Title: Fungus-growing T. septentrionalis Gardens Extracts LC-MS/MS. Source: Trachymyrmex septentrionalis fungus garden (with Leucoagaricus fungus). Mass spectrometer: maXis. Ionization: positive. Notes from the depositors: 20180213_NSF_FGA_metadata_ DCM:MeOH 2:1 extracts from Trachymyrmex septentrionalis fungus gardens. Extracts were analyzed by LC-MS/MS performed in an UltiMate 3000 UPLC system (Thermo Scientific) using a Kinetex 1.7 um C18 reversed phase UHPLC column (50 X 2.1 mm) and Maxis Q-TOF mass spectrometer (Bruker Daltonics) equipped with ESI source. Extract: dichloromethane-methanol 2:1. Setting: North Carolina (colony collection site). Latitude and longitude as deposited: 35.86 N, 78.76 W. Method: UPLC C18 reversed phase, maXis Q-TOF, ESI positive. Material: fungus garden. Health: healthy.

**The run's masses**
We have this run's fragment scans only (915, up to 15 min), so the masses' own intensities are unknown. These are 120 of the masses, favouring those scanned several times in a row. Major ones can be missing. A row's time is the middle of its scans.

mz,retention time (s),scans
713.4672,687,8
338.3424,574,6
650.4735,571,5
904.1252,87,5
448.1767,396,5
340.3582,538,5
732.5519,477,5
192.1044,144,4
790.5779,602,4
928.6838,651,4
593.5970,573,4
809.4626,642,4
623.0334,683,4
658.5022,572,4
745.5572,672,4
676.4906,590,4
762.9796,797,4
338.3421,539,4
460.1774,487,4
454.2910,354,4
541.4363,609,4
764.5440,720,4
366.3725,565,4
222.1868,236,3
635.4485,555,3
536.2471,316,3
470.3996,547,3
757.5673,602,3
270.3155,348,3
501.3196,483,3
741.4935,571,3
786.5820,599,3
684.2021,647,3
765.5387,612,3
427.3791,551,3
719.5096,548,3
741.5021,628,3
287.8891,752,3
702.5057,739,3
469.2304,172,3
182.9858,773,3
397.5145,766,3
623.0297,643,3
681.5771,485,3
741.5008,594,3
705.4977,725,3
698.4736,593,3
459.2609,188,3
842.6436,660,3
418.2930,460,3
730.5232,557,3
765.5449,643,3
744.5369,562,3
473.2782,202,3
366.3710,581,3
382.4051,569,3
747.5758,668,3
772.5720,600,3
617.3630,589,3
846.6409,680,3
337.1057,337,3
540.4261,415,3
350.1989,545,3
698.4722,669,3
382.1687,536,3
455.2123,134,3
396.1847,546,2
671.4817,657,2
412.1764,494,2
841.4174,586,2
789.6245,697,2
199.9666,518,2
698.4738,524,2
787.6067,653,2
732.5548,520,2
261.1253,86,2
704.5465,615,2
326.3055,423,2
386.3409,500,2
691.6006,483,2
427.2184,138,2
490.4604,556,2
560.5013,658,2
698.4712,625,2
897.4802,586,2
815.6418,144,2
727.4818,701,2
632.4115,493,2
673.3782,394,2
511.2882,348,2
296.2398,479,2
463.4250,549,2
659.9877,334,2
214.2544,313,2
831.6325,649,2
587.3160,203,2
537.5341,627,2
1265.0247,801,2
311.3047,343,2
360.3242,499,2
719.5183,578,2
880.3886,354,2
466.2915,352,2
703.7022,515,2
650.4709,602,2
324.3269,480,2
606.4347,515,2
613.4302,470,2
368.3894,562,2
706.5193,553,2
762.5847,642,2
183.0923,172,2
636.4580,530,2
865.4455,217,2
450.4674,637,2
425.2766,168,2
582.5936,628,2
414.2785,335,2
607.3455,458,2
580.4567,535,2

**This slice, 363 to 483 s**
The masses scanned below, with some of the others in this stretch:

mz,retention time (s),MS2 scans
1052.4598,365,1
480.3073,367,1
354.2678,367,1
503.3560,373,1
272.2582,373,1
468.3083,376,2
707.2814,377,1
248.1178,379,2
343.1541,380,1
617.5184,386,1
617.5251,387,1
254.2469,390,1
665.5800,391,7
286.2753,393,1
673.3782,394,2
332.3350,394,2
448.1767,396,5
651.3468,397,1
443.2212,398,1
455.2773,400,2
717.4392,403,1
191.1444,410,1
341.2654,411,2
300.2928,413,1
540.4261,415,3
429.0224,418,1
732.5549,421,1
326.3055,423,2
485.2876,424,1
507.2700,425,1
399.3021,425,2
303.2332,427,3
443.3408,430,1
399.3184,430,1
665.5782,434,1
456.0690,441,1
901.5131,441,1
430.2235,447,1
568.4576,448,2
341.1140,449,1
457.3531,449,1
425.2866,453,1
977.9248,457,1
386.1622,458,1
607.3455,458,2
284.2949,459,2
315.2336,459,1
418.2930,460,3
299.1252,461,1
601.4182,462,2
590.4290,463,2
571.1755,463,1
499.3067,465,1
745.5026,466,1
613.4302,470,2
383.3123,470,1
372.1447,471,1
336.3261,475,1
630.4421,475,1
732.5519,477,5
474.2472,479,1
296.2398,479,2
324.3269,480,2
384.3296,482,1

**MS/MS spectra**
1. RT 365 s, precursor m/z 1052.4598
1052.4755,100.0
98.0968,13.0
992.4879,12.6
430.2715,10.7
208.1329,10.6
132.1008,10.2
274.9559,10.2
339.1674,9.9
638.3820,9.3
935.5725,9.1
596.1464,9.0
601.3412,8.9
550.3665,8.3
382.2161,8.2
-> Ion formula probably C48H75O25+. The selected precursor is its M+1 isotope peak.

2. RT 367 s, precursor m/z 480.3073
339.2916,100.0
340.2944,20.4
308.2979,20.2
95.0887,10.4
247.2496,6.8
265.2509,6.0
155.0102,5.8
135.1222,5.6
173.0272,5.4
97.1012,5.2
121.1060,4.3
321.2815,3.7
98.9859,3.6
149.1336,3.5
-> Lipid: LPE 18:1 (C23H46NO7P, [M+H]+).
Annotated peaks: 339.2916 = C21H39O3+; 265.2509 = C18H33O+; 155.0102 = C3H8O5P+; 97.1012 = C7H13+

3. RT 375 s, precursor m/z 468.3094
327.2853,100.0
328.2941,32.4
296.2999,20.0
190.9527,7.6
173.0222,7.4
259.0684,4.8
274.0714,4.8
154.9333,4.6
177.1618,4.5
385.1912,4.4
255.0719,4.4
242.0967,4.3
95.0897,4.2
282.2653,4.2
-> The ion is C22H47NO7P+.

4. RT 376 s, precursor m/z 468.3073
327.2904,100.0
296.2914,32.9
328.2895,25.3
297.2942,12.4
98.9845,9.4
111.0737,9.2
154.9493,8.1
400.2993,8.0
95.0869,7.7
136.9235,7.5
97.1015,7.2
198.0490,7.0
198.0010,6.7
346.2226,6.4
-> lysophosphatidylethanolamine; LPE 17:0; C22H46NO7P; [M+H]+.
Annotated peaks: 327.2904 = C20H39O3+; 98.9845 = H4O4P+; 97.1015 = C7H13+

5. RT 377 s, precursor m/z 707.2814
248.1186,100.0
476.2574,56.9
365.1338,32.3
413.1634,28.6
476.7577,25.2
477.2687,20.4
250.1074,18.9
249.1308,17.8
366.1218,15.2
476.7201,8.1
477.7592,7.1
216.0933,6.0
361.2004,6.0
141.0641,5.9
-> [2M+Na]+ of C20H22O5; a weak lead is Di(propylene glycol) dibenzoate, CC(COCC(C)OC(=O)c1ccccc1)OC(=O)c1ccccc1 or something close to it. Another ion of the same compound would help confirm this. (p = 0.58).
Annotated peaks: 366.1218 = C23H19NaO3+•

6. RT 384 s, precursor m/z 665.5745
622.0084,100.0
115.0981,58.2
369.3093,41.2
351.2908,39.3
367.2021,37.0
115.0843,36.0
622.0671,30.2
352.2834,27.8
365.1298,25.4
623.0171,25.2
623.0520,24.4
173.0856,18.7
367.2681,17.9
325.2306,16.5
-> No formula scored well. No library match.

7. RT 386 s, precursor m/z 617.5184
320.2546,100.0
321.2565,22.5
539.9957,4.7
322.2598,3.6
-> The ion is C36H70N2NaO4+. (p = 0.96).
Annotated peaks: 320.2546 = C18H35NNaO2+

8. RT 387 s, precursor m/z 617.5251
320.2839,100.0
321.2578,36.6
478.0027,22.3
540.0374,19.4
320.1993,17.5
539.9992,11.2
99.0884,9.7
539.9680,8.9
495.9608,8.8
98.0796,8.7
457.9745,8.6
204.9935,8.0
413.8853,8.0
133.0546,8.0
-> The ion is C36H70N2NaO4+. A better scan would help confirm this. (p = 0.94).
Annotated peaks: 320.2839 = C20H36N2O+•

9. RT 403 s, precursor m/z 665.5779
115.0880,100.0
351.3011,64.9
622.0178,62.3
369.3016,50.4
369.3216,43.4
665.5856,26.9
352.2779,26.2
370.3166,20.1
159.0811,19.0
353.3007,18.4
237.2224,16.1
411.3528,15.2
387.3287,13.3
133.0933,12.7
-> Ion formula probably C40H77N2O5+. The call may need more than this one scan. (p = 0.56).
Candidates for C40H76N2O5 [M+H]+, with the chance of each: CCCCCCCCCCCCCC(CC(=O)NC(CCCN)C(=O)O)OC(=O)CCCCCCCCCC1CC1CCCCCC, p=0.12; CCCCCCCCCC=CCCCCCCCC(=O)OC(CCCCCCCC)CCCCCCC(=O)NC(CCCN)C(=O)O, p=0.10; something else, p=0.78
Annotated peaks: 665.5856 = precursor; 369.3016 = C22H41O4+; 352.2779 = C25H36O+•; 351.3011 = C21H39N2O2+; 237.2224 = C16H29O+; 159.0811 = C11H11O+; 115.0880 = C5H11N2O+

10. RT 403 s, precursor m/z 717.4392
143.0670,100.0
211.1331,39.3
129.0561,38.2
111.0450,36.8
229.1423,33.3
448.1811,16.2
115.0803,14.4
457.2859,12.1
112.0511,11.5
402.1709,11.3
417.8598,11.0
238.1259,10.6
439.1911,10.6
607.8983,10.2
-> Low-mass fragments fit 111.0450 C6H7O2+. No formula scored well. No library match.

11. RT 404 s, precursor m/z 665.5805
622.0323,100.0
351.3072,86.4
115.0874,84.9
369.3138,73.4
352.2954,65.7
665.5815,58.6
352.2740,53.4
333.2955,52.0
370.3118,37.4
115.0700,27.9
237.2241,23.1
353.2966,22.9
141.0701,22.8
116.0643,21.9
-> Ion formula probably C40H77N2O5+. The call may need more than this one scan.

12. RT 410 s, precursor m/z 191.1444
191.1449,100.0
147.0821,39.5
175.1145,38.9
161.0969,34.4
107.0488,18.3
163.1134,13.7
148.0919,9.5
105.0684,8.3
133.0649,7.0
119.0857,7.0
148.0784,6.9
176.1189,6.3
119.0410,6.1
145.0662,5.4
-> Ion formula probably C13H19O+. A better scan would help confirm this.

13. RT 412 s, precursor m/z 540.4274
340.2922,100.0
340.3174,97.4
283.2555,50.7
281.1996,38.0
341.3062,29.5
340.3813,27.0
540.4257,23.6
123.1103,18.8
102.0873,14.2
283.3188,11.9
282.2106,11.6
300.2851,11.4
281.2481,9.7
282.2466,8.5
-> The ion is C31H58NO6+. A better scan would help confirm this.

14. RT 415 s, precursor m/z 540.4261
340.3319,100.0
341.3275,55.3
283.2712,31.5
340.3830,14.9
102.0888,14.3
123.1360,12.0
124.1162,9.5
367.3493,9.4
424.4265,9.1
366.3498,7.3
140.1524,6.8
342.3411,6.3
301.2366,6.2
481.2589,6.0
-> Likely formula C31H57NO6 ([M+H]+, ion C31H58NO6+). (p = 0.76). Likely class: Fatty Acyls. A better scan would help confirm this.
Candidates for C31H57NO6 [M+H]+, with the chance of each: CCCCCCCCCCCCCCCC(=O)OCCN1C(C)(C)CC(OC(=O)CCC(=O)O)CC1(C)C (in silico), p=0.18; something else, p=0.82
Annotated peaks: 301.2366 = C17H33O4+

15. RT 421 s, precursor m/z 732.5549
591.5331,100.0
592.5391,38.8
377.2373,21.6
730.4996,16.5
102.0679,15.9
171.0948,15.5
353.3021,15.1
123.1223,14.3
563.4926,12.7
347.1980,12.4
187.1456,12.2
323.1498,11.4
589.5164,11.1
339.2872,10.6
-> phosphatidylethanolamine; PE 35:1; C40H78NO8P; [M+H]+. Only the total of carbons and double bonds is known.
Annotated peaks: 591.5331 = C38H71O4+; 589.5164 = C38H69O4+; 347.1980 = C17H32O5P+; 339.2872 = C21H39O3+

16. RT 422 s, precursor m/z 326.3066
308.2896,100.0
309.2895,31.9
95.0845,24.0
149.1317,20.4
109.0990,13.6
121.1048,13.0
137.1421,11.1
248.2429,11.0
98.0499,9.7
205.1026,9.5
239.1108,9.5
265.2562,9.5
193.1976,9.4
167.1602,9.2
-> Ion formula probably C20H40NO2+. Much of the strong signal is not assigned to this ion.

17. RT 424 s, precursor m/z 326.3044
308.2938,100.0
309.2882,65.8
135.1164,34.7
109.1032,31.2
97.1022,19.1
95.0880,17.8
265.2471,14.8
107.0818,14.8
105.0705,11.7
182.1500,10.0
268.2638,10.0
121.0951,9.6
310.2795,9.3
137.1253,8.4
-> The ion is C20H40NO2+. (p = 1.00).
Annotated peaks: 308.2938 = C20H38NO+ loss of H2O; 268.2638 = C17H34NO+ loss of C3H6O; 135.1164 = C10H15+; 105.0705 = C8H9+; 97.1022 = C7H13+

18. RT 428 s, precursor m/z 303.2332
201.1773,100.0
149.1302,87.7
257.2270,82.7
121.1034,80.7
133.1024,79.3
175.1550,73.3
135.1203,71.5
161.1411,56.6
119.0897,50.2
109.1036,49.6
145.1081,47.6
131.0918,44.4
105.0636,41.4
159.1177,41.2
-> Ion formula probably C20H31O2+. Much of the strong signal is not assigned to this ion.

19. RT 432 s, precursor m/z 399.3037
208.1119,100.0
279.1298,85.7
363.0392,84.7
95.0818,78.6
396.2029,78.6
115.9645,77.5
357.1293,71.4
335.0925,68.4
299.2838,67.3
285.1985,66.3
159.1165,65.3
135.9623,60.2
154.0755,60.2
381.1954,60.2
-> Ion formula probably C28H40Na+. Another ion of the same compound would help confirm this.

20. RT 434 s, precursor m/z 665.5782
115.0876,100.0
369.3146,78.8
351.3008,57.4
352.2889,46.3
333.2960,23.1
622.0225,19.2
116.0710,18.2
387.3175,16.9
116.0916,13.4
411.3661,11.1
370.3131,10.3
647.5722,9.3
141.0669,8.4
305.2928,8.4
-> Likely formula C40H76N2O5 ([M+H]+, ion C40H77N2O5+). (p = 0.89). Likely class: Carboxylic acids and derivatives.
Candidates for C40H76N2O5 [M+H]+, with the chance of each: CCCCCCCCCCCCCC(CC(=O)NC(CCCN)C(=O)O)OC(=O)CCCCCCCCCC1CC1CCCCCC, p=0.28; CCCCCCCCCC=CCCCCCCCC(=O)OC(CCCCCCCC)CCCCCCC(=O)NC(CCCN)C(=O)O, p=0.15; something else, p=0.57
Annotated peaks: 647.5722 = C40H75N2O4+ loss of H2O; 352.2889 = C24H36N2+•; 351.3008 = C21H39N2O2+; 141.0669 = C6H9N2O2+; 116.0710 = C5H10NO2+; 115.0876 = C5H11N2O+

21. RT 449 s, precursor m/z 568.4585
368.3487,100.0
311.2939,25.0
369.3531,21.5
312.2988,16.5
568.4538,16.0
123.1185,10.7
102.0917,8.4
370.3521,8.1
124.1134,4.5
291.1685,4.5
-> Ion formula probably C33H62NO6+. A better scan would help confirm this.

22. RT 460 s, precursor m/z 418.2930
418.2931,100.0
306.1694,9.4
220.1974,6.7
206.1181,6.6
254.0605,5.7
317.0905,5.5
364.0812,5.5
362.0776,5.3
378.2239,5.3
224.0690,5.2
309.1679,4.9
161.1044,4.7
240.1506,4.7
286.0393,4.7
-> Ion formula probably C25H40NO4+. A better scan would help confirm this.

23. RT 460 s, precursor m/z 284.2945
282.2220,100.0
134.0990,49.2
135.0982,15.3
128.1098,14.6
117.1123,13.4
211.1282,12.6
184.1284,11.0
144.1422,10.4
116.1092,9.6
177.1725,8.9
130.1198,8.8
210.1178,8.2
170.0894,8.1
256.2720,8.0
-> No formula scored well. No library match.

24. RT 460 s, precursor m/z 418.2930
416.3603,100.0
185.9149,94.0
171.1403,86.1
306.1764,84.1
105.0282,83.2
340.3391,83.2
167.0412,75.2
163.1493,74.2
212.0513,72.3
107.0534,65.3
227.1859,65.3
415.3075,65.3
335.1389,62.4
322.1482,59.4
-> Ion formula probably C25H40NO4+. A better scan would help confirm this.

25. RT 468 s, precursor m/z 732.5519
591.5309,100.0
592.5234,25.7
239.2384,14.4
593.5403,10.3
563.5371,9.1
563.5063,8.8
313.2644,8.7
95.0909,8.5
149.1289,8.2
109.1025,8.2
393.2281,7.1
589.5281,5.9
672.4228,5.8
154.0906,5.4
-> Level 3: PE 35:1 | C40H78NO8P | [M+H]+. Only the total of carbons and double bonds is known.
Annotated peaks: 563.5371 = C37H71O3+; 563.5063 = C36H67O4+; 239.2384 = C16H31O+; 109.1025 = C8H13+

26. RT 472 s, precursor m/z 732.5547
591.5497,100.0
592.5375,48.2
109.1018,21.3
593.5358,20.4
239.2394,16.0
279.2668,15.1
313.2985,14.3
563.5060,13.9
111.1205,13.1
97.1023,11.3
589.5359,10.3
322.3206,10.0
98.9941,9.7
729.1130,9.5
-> Ion formula probably C40H79NO8P+. (p = 0.71). Likely class: Glycerophospholipids.
Annotated peaks: 591.5497 = C35H76O4P+; 563.5060 = C36H67O4+; 279.2668 = C19H35O+; 109.1018 = C8H13+; 97.1023 = C7H13+

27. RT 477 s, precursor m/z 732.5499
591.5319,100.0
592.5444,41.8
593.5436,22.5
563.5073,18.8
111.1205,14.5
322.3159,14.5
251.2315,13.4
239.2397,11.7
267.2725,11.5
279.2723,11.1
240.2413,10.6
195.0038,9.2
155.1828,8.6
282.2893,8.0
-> phosphatidylethanolamine; PE 35:1; C40H78NO8P; [M+H]+. Only the total of carbons and double bonds is known.
Annotated peaks: 592.5444 = C34H75NO4P+; 591.5319 = C38H71O4+

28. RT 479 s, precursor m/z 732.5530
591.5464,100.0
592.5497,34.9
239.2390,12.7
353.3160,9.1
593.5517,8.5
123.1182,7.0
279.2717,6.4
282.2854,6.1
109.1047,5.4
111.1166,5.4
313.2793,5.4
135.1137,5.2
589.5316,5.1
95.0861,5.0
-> Likely formula C40H75O8P ([M+NH4]+, ion C40H79NO8P+). (p = 0.98). Likely class: Glycerophospholipids.
Annotated peaks: 591.5464 = C35H76O4P+; 589.5316 = C35H74O4P+; 239.2390 = C16H31O+; 123.1182 = C9H15+; 111.1166 = C8H15+; 95.0861 = C7H11+

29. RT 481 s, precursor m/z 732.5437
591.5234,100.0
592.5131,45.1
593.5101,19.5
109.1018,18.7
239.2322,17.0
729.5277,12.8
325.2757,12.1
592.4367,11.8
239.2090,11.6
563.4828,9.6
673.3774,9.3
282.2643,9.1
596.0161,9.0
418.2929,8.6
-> Neutral losses: C2H8NO4P to 591.5234. Low-mass fragments fit 109.1018 C8H13+. No formula scored well. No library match.

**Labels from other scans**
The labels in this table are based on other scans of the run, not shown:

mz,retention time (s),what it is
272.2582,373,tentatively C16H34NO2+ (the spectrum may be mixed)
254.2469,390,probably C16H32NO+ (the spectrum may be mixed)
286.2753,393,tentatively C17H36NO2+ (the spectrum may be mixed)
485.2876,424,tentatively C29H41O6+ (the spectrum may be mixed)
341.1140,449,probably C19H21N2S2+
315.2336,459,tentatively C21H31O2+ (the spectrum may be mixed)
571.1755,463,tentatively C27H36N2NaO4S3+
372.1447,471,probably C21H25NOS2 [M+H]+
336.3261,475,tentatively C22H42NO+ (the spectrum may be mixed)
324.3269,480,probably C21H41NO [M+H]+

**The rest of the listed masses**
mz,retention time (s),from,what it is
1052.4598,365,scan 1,perhaps an isotope peak of C48H75O25+
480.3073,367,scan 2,"LPE 18:1, C23H46NO7P [M+H]+"
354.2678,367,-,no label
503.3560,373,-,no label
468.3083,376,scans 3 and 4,"LPE 17:0, C22H46NO7P [M+H]+"
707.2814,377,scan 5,"tentatively Di(propylene glycol) dibenzoate or an isomer, C20H22O5 [2M+Na]+, usually a lab contaminant"
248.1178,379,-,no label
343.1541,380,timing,"probably [M+H]+ of the molecule that gives 707.2814 (tentatively Di(propylene glycol) dibenzoate or an isomer), usually a lab contaminant"
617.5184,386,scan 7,C36H70N2NaO4+
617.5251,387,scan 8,probably C36H70N2NaO4+
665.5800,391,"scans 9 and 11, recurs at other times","tentatively C40H77N2O5+ (perhaps background, or a peak's tail)"
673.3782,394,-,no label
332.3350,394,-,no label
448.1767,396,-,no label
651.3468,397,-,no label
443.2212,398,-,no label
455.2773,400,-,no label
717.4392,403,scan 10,no label
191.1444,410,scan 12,tentatively C13H19O+
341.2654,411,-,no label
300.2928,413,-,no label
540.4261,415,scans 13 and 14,probably C31H57NO6 [M+H]+
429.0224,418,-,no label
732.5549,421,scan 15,"PE 35:1, C40H78NO8P [M+H]+"
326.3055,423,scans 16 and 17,tentatively C20H40NO2+ (the spectrum may be mixed)
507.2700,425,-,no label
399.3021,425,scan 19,tentatively C28H40Na+
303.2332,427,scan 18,tentatively C20H31O2+ (the spectrum may be mixed)
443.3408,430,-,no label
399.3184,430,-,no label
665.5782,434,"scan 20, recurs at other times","probably C40H76N2O5 [M+H]+ (perhaps background, or a peak's tail)"
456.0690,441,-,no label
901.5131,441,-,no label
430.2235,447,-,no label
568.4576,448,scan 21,tentatively C33H62NO6+
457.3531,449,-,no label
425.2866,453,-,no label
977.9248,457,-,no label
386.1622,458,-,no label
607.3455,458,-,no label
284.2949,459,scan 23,no label
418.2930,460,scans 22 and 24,tentatively C25H40NO4+
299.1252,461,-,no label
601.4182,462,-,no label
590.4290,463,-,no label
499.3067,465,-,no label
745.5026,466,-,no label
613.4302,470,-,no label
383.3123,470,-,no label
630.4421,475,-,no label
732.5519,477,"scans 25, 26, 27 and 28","PE 35:1, C40H78NO8P [M+H]+"
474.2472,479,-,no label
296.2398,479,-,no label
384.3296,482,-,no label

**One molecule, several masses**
- At 377 s, 2 masses probably come from one molecule, tentatively Di(propylene glycol) dibenzoate or an isomer (C20H22O5), usually a lab contaminant: 707.2814 [2M+Na]+ and 343.1541 [M+H]+.